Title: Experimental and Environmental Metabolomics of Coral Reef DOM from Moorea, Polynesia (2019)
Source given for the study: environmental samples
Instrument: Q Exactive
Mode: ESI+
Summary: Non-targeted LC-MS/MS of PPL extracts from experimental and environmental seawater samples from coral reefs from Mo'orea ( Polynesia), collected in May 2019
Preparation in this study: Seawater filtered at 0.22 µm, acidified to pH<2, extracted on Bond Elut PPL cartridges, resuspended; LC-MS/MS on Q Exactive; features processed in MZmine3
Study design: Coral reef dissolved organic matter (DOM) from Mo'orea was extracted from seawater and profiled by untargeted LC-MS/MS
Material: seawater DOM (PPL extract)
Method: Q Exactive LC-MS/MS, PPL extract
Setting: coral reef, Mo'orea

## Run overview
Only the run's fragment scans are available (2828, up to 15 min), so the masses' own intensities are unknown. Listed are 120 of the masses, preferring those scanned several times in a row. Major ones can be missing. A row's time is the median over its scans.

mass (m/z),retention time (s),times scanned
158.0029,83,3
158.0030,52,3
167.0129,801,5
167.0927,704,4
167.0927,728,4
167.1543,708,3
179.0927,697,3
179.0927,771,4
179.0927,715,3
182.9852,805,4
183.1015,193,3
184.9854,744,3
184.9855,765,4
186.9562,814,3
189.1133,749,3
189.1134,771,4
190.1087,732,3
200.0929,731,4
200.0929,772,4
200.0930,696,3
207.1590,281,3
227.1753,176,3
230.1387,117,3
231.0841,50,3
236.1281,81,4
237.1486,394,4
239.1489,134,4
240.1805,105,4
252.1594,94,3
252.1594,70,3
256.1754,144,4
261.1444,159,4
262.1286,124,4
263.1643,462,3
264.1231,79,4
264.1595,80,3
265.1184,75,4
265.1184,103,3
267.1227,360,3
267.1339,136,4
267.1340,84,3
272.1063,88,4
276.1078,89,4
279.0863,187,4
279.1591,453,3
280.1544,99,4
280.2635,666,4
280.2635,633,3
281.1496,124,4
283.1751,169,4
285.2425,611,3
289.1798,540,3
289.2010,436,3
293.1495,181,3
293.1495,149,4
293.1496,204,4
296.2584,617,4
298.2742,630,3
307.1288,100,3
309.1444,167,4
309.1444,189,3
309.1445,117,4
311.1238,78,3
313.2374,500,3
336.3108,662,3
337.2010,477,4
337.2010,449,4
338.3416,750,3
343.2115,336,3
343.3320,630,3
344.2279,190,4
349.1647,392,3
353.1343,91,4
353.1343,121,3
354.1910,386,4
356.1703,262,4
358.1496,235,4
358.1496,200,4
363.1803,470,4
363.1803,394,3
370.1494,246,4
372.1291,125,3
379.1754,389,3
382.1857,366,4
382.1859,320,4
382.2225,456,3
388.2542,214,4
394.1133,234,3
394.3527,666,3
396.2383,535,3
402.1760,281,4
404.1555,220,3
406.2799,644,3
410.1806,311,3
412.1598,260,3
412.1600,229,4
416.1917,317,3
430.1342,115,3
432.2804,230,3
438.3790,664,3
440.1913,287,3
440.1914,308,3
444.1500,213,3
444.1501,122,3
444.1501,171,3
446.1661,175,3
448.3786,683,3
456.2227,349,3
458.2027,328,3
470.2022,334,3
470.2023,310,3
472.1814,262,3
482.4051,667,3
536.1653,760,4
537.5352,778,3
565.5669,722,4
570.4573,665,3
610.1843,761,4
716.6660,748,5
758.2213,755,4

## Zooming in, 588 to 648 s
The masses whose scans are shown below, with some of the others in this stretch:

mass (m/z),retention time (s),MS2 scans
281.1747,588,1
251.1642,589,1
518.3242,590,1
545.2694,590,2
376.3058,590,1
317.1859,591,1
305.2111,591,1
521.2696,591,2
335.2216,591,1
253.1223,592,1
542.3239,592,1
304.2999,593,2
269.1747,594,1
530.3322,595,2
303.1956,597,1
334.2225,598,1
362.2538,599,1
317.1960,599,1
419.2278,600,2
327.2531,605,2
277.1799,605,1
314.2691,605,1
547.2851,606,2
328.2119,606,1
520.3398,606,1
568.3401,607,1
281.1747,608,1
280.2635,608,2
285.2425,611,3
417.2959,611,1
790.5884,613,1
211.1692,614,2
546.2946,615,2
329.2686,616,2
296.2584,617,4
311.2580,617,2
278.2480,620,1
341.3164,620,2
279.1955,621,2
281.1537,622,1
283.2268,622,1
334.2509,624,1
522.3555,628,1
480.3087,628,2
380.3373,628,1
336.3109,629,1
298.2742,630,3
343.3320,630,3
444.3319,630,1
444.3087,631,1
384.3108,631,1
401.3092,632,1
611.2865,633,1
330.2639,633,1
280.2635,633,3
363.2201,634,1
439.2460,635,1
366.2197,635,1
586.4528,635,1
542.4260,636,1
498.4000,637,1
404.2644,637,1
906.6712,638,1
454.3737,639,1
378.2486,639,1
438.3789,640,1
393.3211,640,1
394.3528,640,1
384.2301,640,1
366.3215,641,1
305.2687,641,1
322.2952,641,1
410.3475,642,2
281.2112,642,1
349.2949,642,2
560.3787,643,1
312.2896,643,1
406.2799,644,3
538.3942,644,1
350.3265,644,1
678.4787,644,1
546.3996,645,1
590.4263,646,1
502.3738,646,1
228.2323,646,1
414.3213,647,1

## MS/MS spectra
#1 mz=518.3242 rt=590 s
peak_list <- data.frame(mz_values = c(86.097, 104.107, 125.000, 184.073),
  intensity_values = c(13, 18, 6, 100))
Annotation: Fragments are those of a lysophosphatidylcholine. Mass fits LPC 18:3, C26H48NO7P, as [M+H]+. The chain is known only by its carbons and double bonds.
Peak assignments:
184.073 = C5H15NO4P+
125.000 = C2H6O4P+
104.107 = C5H14NO+
86.097 = C5H12N+

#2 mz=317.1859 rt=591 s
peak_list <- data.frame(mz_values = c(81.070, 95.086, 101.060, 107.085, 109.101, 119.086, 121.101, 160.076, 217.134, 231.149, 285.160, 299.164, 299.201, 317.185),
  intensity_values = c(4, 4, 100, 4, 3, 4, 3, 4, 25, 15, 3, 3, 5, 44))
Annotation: The ion is C18H25N2O3+. Confidence 0.98.
Peak assignments:
317.185 = C18H25N2O3+ precursor
231.149 = C14H19N2O+ (loss of C4H6O2)
217.134 = C13H17N2O+
101.060 = C5H9O2+
95.086 = C7H11+

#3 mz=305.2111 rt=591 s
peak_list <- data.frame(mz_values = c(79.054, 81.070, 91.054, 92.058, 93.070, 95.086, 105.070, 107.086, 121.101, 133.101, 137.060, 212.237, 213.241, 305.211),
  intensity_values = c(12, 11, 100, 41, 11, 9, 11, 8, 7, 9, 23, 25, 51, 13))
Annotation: The ion is C19H29O3+. Confidence 1.00.
Peak assignments:
305.211 = C19H29O3+ precursor
137.060 = C8H9O2+
133.101 = C10H13+
121.101 = C9H13+
107.086 = C8H11+
105.070 = C8H9+
95.086 = C7H11+
93.070 = C7H9+
91.054 = C7H7+
81.070 = C6H9+
79.054 = C6H7+

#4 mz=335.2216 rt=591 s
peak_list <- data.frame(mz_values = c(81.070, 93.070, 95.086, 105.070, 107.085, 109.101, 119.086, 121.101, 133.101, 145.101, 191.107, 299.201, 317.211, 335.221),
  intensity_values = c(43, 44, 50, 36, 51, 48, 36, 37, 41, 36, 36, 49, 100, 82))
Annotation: The ion is C20H31O4+. Confidence 1.00.
Peak assignments:
335.221 = C20H31O4+ precursor
317.211 = C20H29O3+ (loss of H2O)
299.201 = C20H27O2+ (loss of 2 H2O)
191.107 = C12H15O2+
145.101 = C11H13+
133.101 = C10H13+
121.101 = C9H13+
119.086 = C9H11+
109.101 = C8H13+
107.085 = C8H11+
105.070 = C8H9+
95.086 = C7H11+
93.070 = C7H9+
81.070 = C6H9+

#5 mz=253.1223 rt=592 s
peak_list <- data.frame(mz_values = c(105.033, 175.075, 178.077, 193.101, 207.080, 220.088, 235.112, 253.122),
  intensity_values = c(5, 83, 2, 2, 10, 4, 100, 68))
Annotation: Ion C17H17O2+, likely [M+H]+ of C17H16O2; structure open. Confidence 0.99.
Peak assignments:
253.122 = C17H17O2+ precursor
235.112 = C17H15O+ (loss of H2O)
207.080 = C15H11O+ (loss of C2H6O)
175.075 = C11H11O2+ (loss of C6H6)
105.033 = C7H5O+

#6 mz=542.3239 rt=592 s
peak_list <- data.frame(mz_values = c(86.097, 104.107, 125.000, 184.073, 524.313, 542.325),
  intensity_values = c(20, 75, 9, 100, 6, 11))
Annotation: Lipid: LPC 20:5 (C28H48NO7P, [M+H]+).
Peak assignments:
542.325 = C28H49NO7P+ precursor
524.313 = C28H47NO6P+ (loss of H2O)
184.073 = C5H15NO4P+
125.000 = C2H6O4P+
104.107 = C5H14NO+
86.097 = C5H12N+

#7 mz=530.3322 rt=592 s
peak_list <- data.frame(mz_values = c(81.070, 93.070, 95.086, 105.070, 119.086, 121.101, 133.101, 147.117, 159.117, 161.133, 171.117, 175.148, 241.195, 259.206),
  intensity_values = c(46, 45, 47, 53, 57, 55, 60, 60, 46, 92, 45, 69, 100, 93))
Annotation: Ion C27H48NO9+, likely [M+NH4]+ of C27H44O9; structure open. Confidence 0.97.
Peak assignments:
259.206 = C18H27O+
241.195 = C18H25+
175.148 = C13H19+
171.117 = C13H15+
161.133 = C12H17+
159.117 = C12H15+
147.117 = C11H15+
133.101 = C10H13+
121.101 = C9H13+
119.086 = C9H11+
105.070 = C8H9+
95.086 = C7H11+
93.070 = C7H9+
81.070 = C6H9+

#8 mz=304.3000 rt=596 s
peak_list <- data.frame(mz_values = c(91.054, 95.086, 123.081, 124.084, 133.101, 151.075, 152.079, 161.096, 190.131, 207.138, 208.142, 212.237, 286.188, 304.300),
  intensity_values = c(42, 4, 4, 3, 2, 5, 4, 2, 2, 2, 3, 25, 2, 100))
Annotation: The ion is C21H38N+. Confidence 0.99. Likely class: Benzene and substituted derivatives.
Peak assignments:
304.300 = C21H38N+ precursor
212.237 = C14H30N+ (loss of C7H8)
133.101 = C10H13+
95.086 = C7H11+
91.054 = C7H7+

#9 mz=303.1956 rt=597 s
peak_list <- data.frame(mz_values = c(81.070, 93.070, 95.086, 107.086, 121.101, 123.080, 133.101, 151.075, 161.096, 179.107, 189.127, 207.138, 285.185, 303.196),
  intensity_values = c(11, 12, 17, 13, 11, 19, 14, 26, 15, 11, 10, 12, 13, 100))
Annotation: The ion is C19H27O3+. Confidence 1.00.
Peak assignments:
303.196 = C19H27O3+ precursor
285.185 = C19H25O2+ (loss of H2O)
207.138 = C13H19O2+ (loss of C6H8O)
189.127 = C13H17O+
179.107 = C11H15O2+
161.096 = C11H13O+
151.075 = C9H11O2+
133.101 = C10H13+
123.080 = C8H11O+
121.101 = C9H13+
107.086 = C8H11+
95.086 = C7H11+
93.070 = C7H9+
81.070 = C6H9+

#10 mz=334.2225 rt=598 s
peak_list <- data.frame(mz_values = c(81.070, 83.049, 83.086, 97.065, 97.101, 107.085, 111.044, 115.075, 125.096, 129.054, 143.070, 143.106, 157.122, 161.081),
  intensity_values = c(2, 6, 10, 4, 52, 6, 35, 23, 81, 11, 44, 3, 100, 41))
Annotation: Ion C16H32NO6+, likely [M+NH4]+ of C16H28O6; structure open. Confidence 0.98. Likely class: Fatty Acyls.
Peak assignments:
161.081 = C7H13O4+
157.122 = C9H17O2+
143.070 = C7H11O3+
129.054 = C6H9O3+
125.096 = C8H13O+
115.075 = C6H11O2+
111.044 = C6H7O2+
107.085 = C8H11+
97.101 = C7H13+
83.086 = C6H11+
83.049 = C5H7O+

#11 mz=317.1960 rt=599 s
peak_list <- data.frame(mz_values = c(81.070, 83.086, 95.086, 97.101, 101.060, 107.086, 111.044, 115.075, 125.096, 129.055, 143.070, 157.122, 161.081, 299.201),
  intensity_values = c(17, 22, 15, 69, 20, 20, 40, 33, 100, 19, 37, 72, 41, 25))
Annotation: Comes out with scan 10, and together they fit one molecule, C16H28O6, as [M+NH4]+ there and [M+H]+ here. So this ion is probably C16H29O6+.
Peak assignments:
161.081 = C7H13O4+
157.122 = C9H17O2+
143.070 = C7H11O3+
129.055 = C6H9O3+
125.096 = C8H13O+
115.075 = C6H11O2+
111.044 = C6H7O2+
107.086 = C8H11+
101.060 = C5H9O2+
97.101 = C7H13+
95.086 = C7H11+
83.086 = C6H11+
81.070 = C6H9+

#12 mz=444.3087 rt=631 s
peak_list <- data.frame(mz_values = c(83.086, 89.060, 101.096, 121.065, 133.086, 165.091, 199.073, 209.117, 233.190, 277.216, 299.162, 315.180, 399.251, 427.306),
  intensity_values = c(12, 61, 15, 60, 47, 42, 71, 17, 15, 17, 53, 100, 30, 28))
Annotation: Ion formula probably C20H47NO7P+. A better scan would help confirm this. Confidence 0.83.
Peak assignments:
399.251 = C18H40O7P+ (loss of C2H7N)
299.162 = C12H28O6P+
277.216 = C18H29O2+
233.190 = C16H25O+
209.117 = C12H17O3+
199.073 = C6H16O5P+
165.091 = C10H13O2+
133.086 = C6H13O3+
121.065 = C8H9O+
101.096 = C6H13O+
89.060 = C4H9O2+
83.086 = C6H11+

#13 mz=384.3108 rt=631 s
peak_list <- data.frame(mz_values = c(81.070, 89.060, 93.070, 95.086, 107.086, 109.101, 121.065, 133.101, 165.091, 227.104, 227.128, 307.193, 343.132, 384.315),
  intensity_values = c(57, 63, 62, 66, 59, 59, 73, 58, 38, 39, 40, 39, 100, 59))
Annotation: Ion C22H42NO4+, likely [M+NH4]+ of C22H38O4; structure open. Confidence 0.87.
Peak assignments:
384.315 = C22H42NO4+ precursor
227.128 = C12H19O4+
165.091 = C10H13O2+
133.101 = C10H13+
121.065 = C8H9O+
109.101 = C8H13+
107.086 = C8H11+
95.086 = C7H11+
93.070 = C7H9+
81.070 = C6H9+

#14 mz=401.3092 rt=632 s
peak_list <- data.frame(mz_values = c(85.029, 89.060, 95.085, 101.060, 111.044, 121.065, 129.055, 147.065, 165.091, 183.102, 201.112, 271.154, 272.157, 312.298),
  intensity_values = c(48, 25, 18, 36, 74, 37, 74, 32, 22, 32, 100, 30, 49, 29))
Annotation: Ion formula probably C22H42NO5+. The selected precursor is its M+1 isotope peak. Confidence 0.67.

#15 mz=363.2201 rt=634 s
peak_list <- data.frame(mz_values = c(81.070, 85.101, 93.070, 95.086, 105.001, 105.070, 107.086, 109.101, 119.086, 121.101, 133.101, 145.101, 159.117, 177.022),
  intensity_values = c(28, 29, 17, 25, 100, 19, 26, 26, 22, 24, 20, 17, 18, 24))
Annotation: Ion formula probably C18H35O5S+. This spectrum alone may not be enough to confirm it. Confidence 0.60.
Peak assignments:
177.022 = C6H9O4S+
159.117 = C12H15+
145.101 = C11H13+
133.101 = C10H13+
121.101 = C9H13+
119.086 = C9H11+
109.101 = C8H13+
107.086 = C8H11+
105.070 = C8H9+
105.001 = C3H5O2S+
95.086 = C7H11+
93.070 = C7H9+
85.101 = C6H13+
81.070 = C6H9+

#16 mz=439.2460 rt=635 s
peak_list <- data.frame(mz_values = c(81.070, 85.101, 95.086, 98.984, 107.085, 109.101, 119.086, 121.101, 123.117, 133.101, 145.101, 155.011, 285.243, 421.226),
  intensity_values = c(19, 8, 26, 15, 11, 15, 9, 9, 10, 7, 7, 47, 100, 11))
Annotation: A weak lead: LPG 14:0, C20H41O9P, [M+H-H2O]+. Confidence 0.69.
Peak assignments:
285.243 = C17H33O3+
155.011 = C3H8O5P+
145.101 = C11H13+
133.101 = C10H13+
123.117 = C9H15+
121.101 = C9H13+
119.086 = C9H11+
109.101 = C8H13+
107.085 = C8H11+
98.984 = H4O4P+
95.086 = C7H11+
85.101 = C6H13+
81.070 = C6H9+

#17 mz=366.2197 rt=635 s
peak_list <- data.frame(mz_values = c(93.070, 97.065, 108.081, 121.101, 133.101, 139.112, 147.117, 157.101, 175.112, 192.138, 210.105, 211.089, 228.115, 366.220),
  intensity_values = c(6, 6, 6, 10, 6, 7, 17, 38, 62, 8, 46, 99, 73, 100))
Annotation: Ranked ion formulas (unconfirmed): C21H33ClNO2+ 0.16. By mass alone: 157.101 C12H13+, 147.117 C11H15+, 139.112 C9H15O+, 133.101 C10H13+, 121.101 C9H13+, 108.081 C7H10N+, 97.065 C6H9O+, 93.070 C7H9+.

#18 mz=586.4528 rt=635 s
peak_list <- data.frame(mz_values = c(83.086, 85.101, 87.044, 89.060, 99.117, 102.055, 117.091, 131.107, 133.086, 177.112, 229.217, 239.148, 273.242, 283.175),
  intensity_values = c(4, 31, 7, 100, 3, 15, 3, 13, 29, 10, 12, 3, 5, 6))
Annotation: Tentatively CCCCCCCCCCCOCCOCCOCCOCCOCCOCCOCCOCCOCCO or a related isomer (C29H60O10, [M+NH4]+). Confidence 0.51. Likely class: Organooxygen compounds.
Peak assignments:
283.175 = C12H27O7+
273.242 = C16H33O3+
229.217 = C14H29O2+
177.112 = C8H17O4+
133.086 = C6H13O3+
131.107 = C7H15O2+
89.060 = C4H9O2+
87.044 = C4H7O2+
85.101 = C6H13+
83.086 = C6H11+

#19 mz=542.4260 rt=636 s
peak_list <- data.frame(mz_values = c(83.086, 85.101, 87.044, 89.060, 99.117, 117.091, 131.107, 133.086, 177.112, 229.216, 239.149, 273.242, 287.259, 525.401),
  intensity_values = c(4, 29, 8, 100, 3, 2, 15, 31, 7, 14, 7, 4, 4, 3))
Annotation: Tentatively CCCCCCCCCCCOCCOCCOCCOCCOCCOCCOCCOCCO or a related isomer (C27H56O9, [M+NH4]+). Confidence 0.50. Likely class: Organooxygen compounds.
Peak assignments:
273.242 = C16H33O3+
239.149 = C10H23O6+
229.216 = C14H29O2+
177.112 = C8H17O4+
133.086 = C6H13O3+
131.107 = C7H15O2+
89.060 = C4H9O2+
87.044 = C4H7O2+
85.101 = C6H13+
83.086 = C6H11+

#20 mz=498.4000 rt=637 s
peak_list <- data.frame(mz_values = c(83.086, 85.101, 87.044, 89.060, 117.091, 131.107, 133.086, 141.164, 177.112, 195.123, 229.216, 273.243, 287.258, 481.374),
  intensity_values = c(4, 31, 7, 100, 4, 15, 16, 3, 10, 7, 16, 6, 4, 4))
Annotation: Tentatively CCCCCCCCCCCOCCOCCOCCOCCOCCOCCOCCO or a related isomer (C25H52O8, [M+NH4]+). Confidence 0.51. Likely class: Organooxygen compounds.
Peak assignments:
481.374 = C25H53O8+ (loss of NH3)
273.243 = C16H33O3+
229.216 = C14H29O2+
195.123 = C8H19O5+
177.112 = C8H17O4+
133.086 = C6H13O3+
131.107 = C7H15O2+
89.060 = C4H9O2+
87.044 = C4H7O2+
85.101 = C6H13+

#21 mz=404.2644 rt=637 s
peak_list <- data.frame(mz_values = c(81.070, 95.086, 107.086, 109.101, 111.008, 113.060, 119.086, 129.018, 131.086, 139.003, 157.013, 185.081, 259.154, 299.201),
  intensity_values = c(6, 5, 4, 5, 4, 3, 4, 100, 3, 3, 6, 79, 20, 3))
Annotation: Ion C20H38NO7+, likely [M+NH4]+ of C20H34O7; structure open. Confidence 0.83. Likely class: Carboxylic acids and derivatives.
Peak assignments:
259.154 = C13H23O5+
185.081 = C9H13O4+
157.013 = C6H5O5+
129.018 = C5H5O4+
111.008 = C5H3O3+
109.101 = C8H13+
95.086 = C7H11+
81.070 = C6H9+

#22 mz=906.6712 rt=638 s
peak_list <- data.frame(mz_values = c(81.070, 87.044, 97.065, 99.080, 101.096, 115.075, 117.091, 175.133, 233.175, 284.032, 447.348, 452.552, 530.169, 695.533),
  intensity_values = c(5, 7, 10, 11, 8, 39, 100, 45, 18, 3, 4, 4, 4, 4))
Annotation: [M+NH4]+ of C45H92O16, probably CC(O)COC(C)COC(C)COC(C)COC(C)COC(C)COC(C)COC(C)COC(C)COC(C)COC(C)COC(C)COC(C)COC(C)COC(C)CO. Confidence 0.77. Likely class: Organooxygen compounds.
Ranked candidates for C45H92O16 [M+NH4]+:
CC(O)COC(C)COC(C)COC(C)COC(C)COC(C)COC(C)COC(C)COC(C)COC(C)COC(C)COC(C)COC(C)COC(C)COC(C)CO, p=0.77
none of these, p=0.23
Peak assignments:
233.175 = C12H25O4+
175.133 = C9H19O3+
117.091 = C6H13O2+
115.075 = C6H11O2+
101.096 = C6H13O+
99.080 = C6H11O+
97.065 = C6H9O+
87.044 = C4H7O2+
81.070 = C6H9+

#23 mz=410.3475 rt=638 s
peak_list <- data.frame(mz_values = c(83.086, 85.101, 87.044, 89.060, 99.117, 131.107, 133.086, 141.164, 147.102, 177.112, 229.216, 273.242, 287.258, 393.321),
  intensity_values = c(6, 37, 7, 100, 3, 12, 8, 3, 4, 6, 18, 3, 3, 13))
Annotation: Tentatively 2-[2-[2-[2-(2-undecoxyethoxy)ethoxy]ethoxy]ethoxy]ethanol, CCCCCCCCCCCOCCOCCOCCOCCOCCO or a related isomer (C21H44O6, [M+NH4]+). Confidence 0.51. Likely class: Organooxygen compounds.
Peak assignments:
393.321 = C21H45O6+ (loss of NH3)
147.102 = C7H15O3+
131.107 = C7H15O2+
87.044 = C4H7O2+
85.101 = C6H13+
83.086 = C6H11+

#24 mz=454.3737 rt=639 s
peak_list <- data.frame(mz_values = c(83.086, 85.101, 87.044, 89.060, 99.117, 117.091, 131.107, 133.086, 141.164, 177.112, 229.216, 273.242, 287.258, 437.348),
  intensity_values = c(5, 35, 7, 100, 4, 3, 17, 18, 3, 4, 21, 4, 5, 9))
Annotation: Tentatively CCCCCCCCCCCOCCOCCOCCOCCOCCOCCO or a related isomer (C23H48O7, [M+NH4]+). Confidence 0.51. Likely class: Organooxygen compounds.
Peak assignments:
437.348 = C23H49O7+ (loss of NH3)
229.216 = C14H29O2+
177.112 = C8H17O4+
133.086 = C6H13O3+
131.107 = C7H15O2+
89.060 = C4H9O2+
87.044 = C4H7O2+
85.101 = C6H13+
83.086 = C6H11+

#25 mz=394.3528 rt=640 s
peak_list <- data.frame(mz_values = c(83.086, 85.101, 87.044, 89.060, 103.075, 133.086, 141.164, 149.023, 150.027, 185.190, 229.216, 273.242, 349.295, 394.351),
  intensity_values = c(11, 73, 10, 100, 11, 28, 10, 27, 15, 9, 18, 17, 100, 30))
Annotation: Ion C21H48NO5+, likely [M+NH4]+ of C21H44O5; structure open. A better scan would help confirm this. Confidence 0.84.
Peak assignments:
394.351 = C21H48NO5+ precursor
349.295 = C19H41O5+ (loss of C2H7N)
185.190 = C12H25O+
141.164 = C10H21+
103.075 = C5H11O2+
87.044 = C4H7O2+
85.101 = C6H13+
83.086 = C6H11+

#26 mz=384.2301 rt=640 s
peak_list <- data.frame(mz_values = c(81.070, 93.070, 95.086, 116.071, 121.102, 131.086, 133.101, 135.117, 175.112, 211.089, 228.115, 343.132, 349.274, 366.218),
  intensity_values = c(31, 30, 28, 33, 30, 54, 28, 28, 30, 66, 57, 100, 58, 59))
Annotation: Ion formula probably C21H35ClNO3+. Confidence 0.54.
Ranked candidates for C21H34ClNO3 [M+H]+:
CC(C)(C)C=CCCC(=O)NCCC(=CCl)C1C(=O)C(C)(C)CCC1O (in silico), p=0.10
none of these, p=0.90
Peak assignments:
366.218 = C21H33ClNO2+ (loss of H2O)
228.115 = C12H19ClNO+
211.089 = C12H16ClO+
175.112 = C12H15O+
135.117 = C10H15+
133.101 = C10H13+
131.086 = C10H11+
121.102 = C9H13+
116.071 = C5H10NO2+
95.086 = C7H11+
93.070 = C7H9+
81.070 = C6H9+

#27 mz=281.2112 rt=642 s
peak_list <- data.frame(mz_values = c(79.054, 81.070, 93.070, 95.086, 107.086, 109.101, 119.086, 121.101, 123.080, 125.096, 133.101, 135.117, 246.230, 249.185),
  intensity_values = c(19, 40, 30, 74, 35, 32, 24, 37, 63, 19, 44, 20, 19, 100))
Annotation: A weak lead: FA 16:3;O methyl ester, C17H28O3, [M+H]+. Confidence 0.69.
Peak assignments:
249.185 = C16H25O2+ (loss of CH4O)
135.117 = C10H15+
133.101 = C10H13+
125.096 = C8H13O+
123.080 = C8H11O+
121.101 = C9H13+
119.086 = C9H11+
109.101 = C8H13+
107.086 = C8H11+
95.086 = C7H11+
93.070 = C7H9+
81.070 = C6H9+
79.054 = C6H7+

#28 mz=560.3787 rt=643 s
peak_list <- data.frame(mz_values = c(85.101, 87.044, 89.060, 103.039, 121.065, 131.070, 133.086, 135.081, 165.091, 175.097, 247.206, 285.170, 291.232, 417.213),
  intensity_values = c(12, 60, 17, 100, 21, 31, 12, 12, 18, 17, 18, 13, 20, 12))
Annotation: Tentatively CCCCCCCCCc1ccc(OCCOCCOCCOCCOCCOCCOCC(=O)O)cc1 or a related isomer (C29H50O9, [M+NH4]+). Confidence 0.52.
Ranked candidates for C29H50O9 [M+NH4]+:
CCCCCCCCCc1ccc(OCCOCCOCCOCCOCCOCCOCC(=O)O)cc1, p=0.36
CCC(C)CCC(CC)c1ccc(OCCOCCOCCOCCOCCOCCOCC(=O)O)cc1, p=0.08
none of these, p=0.56
Peak assignments:
417.213 = C20H33O9+
291.232 = C19H31O2+
285.170 = C15H25O5+
247.206 = C17H27O+
175.097 = C8H15O4+
165.091 = C10H13O2+
135.081 = C9H11O+
133.086 = C6H13O3+
131.070 = C6H11O3+
121.065 = C8H9O+
103.039 = C4H7O3+
89.060 = C4H9O2+
87.044 = C4H7O2+
85.101 = C6H13+

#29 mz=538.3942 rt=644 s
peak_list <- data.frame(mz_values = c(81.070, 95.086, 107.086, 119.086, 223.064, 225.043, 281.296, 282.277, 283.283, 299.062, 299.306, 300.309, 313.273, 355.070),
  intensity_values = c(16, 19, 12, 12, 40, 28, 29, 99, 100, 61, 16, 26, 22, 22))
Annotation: By mass alone: 119.086 C9H11+, 107.086 C8H11+, 95.086 C7H11+, 81.070 C6H9+.

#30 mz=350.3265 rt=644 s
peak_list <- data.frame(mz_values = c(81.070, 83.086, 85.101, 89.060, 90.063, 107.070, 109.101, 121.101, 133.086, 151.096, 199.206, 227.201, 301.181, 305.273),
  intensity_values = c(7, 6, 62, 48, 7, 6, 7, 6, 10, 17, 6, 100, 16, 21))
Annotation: The ion is C19H44NO4+. A better scan would help confirm this. Some main peaks are unassigned, so the spectrum may be mixed.

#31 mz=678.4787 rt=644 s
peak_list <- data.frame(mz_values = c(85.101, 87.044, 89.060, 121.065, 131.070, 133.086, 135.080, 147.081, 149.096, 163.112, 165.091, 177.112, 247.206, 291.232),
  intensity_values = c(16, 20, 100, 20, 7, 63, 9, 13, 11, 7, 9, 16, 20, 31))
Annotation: Tentatively CCCCCCCCCc1ccc(OCCOCCOCCOCCOCCOCCOCCOCCOCCOCCO)cc1 or a related isomer (C35H64O11, [M+NH4]+). Confidence 0.52. Likely class: Phenol ethers.
Ranked candidates for C35H64O11 [M+NH4]+:
CCCCCCCCCc1ccc(OCCOCCOCCOCCOCCOCCOCCOCCOCCOCCO)cc1, p=0.18
CCCCCCC(C)(C)c1ccc(OCCOCCOCCOCCOCCOCCOCCOCCOCCOCCO)cc1, p=0.14
CC(C)CC(C)CC(C)c1ccc(OCCOCCOCCOCCOCCOCCOCCOCCOCCOCCO)cc1, p=0.06
none of these, p=0.62
Peak assignments:
291.232 = C19H31O2+
247.206 = C17H27O+
177.112 = C8H17O4+
165.091 = C10H13O2+
163.112 = C11H15O+
149.096 = C10H13O+
147.081 = C10H11O+
135.080 = C9H11O+
133.086 = C6H13O3+
131.070 = C6H11O3+
121.065 = C8H9O+
89.060 = C4H9O2+
87.044 = C4H7O2+
85.101 = C6H13+

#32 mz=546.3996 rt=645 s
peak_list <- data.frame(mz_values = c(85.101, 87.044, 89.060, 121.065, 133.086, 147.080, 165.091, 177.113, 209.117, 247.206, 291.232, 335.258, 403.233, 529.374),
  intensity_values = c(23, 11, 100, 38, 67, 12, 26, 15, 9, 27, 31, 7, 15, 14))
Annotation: Tentatively CCCCCCCCCc1ccc(OCCOCCOCCOCCOCCOCCOCCO)cc1 or a related isomer (C29H52O8, [M+NH4]+). Confidence 0.52. Likely class: Benzene and substituted derivatives.
Ranked candidates for C29H52O8 [M+NH4]+:
CCCCCCCCCc1ccc(OCCOCCOCCOCCOCCOCCOCCO)cc1, p=0.22
CCCCCCC(C)(C)c1ccc(OCCOCCOCCOCCOCCOCCOCCO)cc1, p=0.18
none of these, p=0.60
Peak assignments:
529.374 = C29H53O8+ (loss of NH3)
403.233 = C20H35O8+
291.232 = C19H31O2+
247.206 = C17H27O+
209.117 = C12H17O3+
165.091 = C10H13O2+
147.080 = C10H11O+
121.065 = C8H9O+
87.044 = C4H7O2+
85.101 = C6H13+

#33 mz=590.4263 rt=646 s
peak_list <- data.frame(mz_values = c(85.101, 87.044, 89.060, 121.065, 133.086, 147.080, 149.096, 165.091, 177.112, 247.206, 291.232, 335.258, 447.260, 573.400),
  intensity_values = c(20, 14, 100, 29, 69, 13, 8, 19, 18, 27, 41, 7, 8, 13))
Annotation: Tentatively CCCCCCCCCc1ccc(OCCOCCOCCOCCOCCOCCOCCOCCO)cc1 or a related isomer (C31H56O9, [M+NH4]+). Confidence 0.52. Likely class: Phenol ethers.
Ranked candidates for C31H56O9 [M+NH4]+:
CCCCCCCCCc1ccc(OCCOCCOCCOCCOCCOCCOCCOCCO)cc1, p=0.30
CCCCCCC(C)(C)c1ccc(OCCOCCOCCOCCOCCOCCOCCOCCO)cc1, p=0.20
none of these, p=0.50
Peak assignments:
573.400 = C31H57O9+ (loss of NH3)
447.260 = C22H39O9+
291.232 = C19H31O2+
247.206 = C17H27O+
165.091 = C10H13O2+
149.096 = C10H13O+
147.080 = C10H11O+
121.065 = C8H9O+
87.044 = C4H7O2+
85.101 = C6H13+

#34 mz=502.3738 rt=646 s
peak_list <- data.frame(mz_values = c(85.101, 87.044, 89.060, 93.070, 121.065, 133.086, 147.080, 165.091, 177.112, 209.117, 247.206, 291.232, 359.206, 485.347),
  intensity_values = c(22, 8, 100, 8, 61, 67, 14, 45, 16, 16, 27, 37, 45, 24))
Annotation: Ion C27H52NO7+, likely [M+NH4]+ of C27H48O7; structure open. Confidence 1.00. Likely class: Benzene and substituted derivatives.
Ranked candidates for C27H48O7 [M+NH4]+:
CCCCCCC(C)(C)c1ccc(OCCOCCOCCOCCOCCOCCO)cc1, p=0.21
CCCCCCCCCc1ccc(OCCOCCOCCOCCOCCOCCO)cc1, p=0.14
none of these, p=0.65
Peak assignments:
485.347 = C27H49O7+ (loss of NH3)
359.206 = C18H31O7+
247.206 = C17H27O+
209.117 = C12H17O3+
165.091 = C10H13O2+
147.080 = C10H11O+
121.065 = C8H9O+
93.070 = C7H9+
87.044 = C4H7O2+
85.101 = C6H13+

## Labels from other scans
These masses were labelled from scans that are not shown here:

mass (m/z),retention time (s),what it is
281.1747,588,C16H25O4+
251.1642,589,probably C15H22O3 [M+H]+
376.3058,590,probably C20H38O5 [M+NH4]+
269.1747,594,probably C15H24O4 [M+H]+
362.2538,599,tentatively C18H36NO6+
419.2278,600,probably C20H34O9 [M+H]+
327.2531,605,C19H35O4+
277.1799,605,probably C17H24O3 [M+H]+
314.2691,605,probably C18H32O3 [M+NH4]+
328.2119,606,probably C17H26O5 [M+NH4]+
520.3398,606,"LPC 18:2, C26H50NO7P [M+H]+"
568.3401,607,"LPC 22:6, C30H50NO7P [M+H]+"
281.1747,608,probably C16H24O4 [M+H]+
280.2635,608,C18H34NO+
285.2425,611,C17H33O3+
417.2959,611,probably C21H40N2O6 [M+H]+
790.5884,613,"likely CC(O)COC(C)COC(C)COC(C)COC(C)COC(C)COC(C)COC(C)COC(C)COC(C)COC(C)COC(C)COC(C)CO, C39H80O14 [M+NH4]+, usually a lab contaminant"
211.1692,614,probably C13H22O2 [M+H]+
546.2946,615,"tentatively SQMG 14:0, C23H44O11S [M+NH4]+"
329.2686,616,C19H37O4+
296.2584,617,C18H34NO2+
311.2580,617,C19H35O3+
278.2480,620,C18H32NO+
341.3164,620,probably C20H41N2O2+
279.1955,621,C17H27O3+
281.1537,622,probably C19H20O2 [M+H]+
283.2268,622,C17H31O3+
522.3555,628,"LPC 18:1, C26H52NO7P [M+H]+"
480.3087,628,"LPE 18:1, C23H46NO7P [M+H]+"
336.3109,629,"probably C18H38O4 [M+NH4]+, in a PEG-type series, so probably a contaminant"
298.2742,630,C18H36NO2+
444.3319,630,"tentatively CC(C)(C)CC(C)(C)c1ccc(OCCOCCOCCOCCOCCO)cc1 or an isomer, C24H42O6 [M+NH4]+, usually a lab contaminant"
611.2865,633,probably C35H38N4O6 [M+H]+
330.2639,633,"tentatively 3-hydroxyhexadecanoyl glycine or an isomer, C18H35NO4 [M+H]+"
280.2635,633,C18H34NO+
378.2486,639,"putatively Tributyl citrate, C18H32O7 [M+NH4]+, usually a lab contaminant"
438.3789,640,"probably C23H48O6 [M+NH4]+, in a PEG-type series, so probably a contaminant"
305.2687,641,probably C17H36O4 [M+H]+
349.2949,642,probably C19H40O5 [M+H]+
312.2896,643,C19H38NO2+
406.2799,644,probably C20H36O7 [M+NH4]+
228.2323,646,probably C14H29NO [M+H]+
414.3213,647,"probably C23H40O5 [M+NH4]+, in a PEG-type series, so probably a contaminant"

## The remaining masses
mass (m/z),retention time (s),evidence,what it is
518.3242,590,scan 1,"LPC 18:3, C26H48NO7P [M+H]+"
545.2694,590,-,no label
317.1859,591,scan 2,C18H25N2O3+
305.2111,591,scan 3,C19H29O3+
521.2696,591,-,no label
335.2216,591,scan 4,C20H31O4+
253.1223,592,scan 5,probably C17H16O2 [M+H]+
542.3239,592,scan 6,"LPC 20:5, C28H48NO7P [M+H]+"
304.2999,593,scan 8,C21H38N+
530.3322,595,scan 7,probably C27H44O9 [M+NH4]+
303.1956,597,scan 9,C19H27O3+
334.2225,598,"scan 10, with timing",probably [M+NH4]+ of the molecule that gives 317.1960 (C16H28O6)
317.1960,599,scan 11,probably C16H28O6 [M+H]+
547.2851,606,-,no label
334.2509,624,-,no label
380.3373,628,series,"probably a PEG-type polymer or detergent, one of a series with steps of C2H4O"
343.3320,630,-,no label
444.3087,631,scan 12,tentatively C20H47NO7P+
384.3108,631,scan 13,probably C22H38O4 [M+NH4]+
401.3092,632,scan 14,perhaps an isotope peak of C22H42NO5+
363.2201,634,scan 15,tentatively C18H35O5S+
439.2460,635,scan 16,"tentatively LPG 14:0, C20H41O9P [M+H-H2O]+"
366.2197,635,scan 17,no label
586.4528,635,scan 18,"tentatively CCCCCCCCCCCOCCOCCOCCOCCOCCOCCOCCOCCOCCO or an isomer, C29H60O10 [M+NH4]+, usually a lab contaminant"
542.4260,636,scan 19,"tentatively CCCCCCCCCCCOCCOCCOCCOCCOCCOCCOCCOCCO or an isomer, C27H56O9 [M+NH4]+, usually a lab contaminant"
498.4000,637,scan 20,"tentatively CCCCCCCCCCCOCCOCCOCCOCCOCCOCCOCCO or an isomer, C25H52O8 [M+NH4]+, usually a lab contaminant"
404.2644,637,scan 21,probably C20H34O7 [M+NH4]+
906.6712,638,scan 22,"likely CC(O)COC(C)COC(C)COC(C)COC(C)COC(C)COC(C)COC(C)COC(C)COC(C)COC(C)COC(C)COC(C)COC(C)COC(C)CO, C45H92O16 [M+NH4]+, usually a lab contaminant"
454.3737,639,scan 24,"tentatively CCCCCCCCCCCOCCOCCOCCOCCOCCOCCO or an isomer, C23H48O7 [M+NH4]+, usually a lab contaminant"
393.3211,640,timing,"probably [M+H]+ of the molecule that gives 410.3475 (C21H44O6), usually a lab contaminant"
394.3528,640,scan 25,"probably C21H44O5 [M+NH4]+, in a PEG-type series, so probably a contaminant"
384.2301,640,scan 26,tentatively C21H35ClNO3+
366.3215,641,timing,probably [M+NH4]+ of the molecule that gives 349.2949 (C19H40O5)
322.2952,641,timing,probably [M+NH4]+ of the molecule that gives 305.2687 (C17H36O4)
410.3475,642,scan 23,"tentatively 2-[2-[2-[2-(2-undecoxyethoxy)ethoxy]ethoxy]ethoxy]ethanol or an isomer, C21H44O6 [M+NH4]+, usually a lab contaminant"
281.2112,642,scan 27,"tentatively FA 16:3;O methyl ester, C17H28O3 [M+H]+"
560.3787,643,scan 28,"tentatively CCCCCCCCCc1ccc(OCCOCCOCCOCCOCCOCCOCC(=O)O)cc1 or an isomer, C29H50O9 [M+NH4]+, usually a lab contaminant"
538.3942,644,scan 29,no label
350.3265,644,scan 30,"probably C19H44NO4+ (the spectrum may be mixed), in a PEG-type series, so probably a contaminant"
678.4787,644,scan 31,"tentatively CCCCCCCCCc1ccc(OCCOCCOCCOCCOCCOCCOCCOCCOCCOCCO)cc1 or an isomer, C35H64O11 [M+NH4]+, usually a lab contaminant"
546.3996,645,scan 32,"tentatively CCCCCCCCCc1ccc(OCCOCCOCCOCCOCCOCCOCCO)cc1 or an isomer, C29H52O8 [M+NH4]+, usually a lab contaminant"
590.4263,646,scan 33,"tentatively CCCCCCCCCc1ccc(OCCOCCOCCOCCOCCOCCOCCOCCO)cc1 or an isomer, C31H56O9 [M+NH4]+, usually a lab contaminant"
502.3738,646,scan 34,"probably C27H48O7 [M+NH4]+, in a PEG-type series, so probably a contaminant"

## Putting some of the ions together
- At 599 s, 2 masses probably come from one molecule, C16H28O6: 317.1960 [M+H]+ and 334.2225 [M+NH4]+.
- At 641 s, 2 masses probably come from one molecule, C17H36O4: 305.2687 [M+H]+ and 322.2952 [M+NH4]+.
- At 642 s, 2 masses probably come from one molecule, tentatively 2-[2-[2-[2-(2-undecoxyethoxy)ethoxy]ethoxy]ethoxy]ethanol or an isomer (C21H44O6), usually a lab contaminant: 410.3475 [M+NH4]+ and 393.3211 [M+H]+.
- At 642 s, 2 masses probably come from one molecule, C19H40O5: 349.2949 [M+H]+ and 366.3215 [M+NH4]+.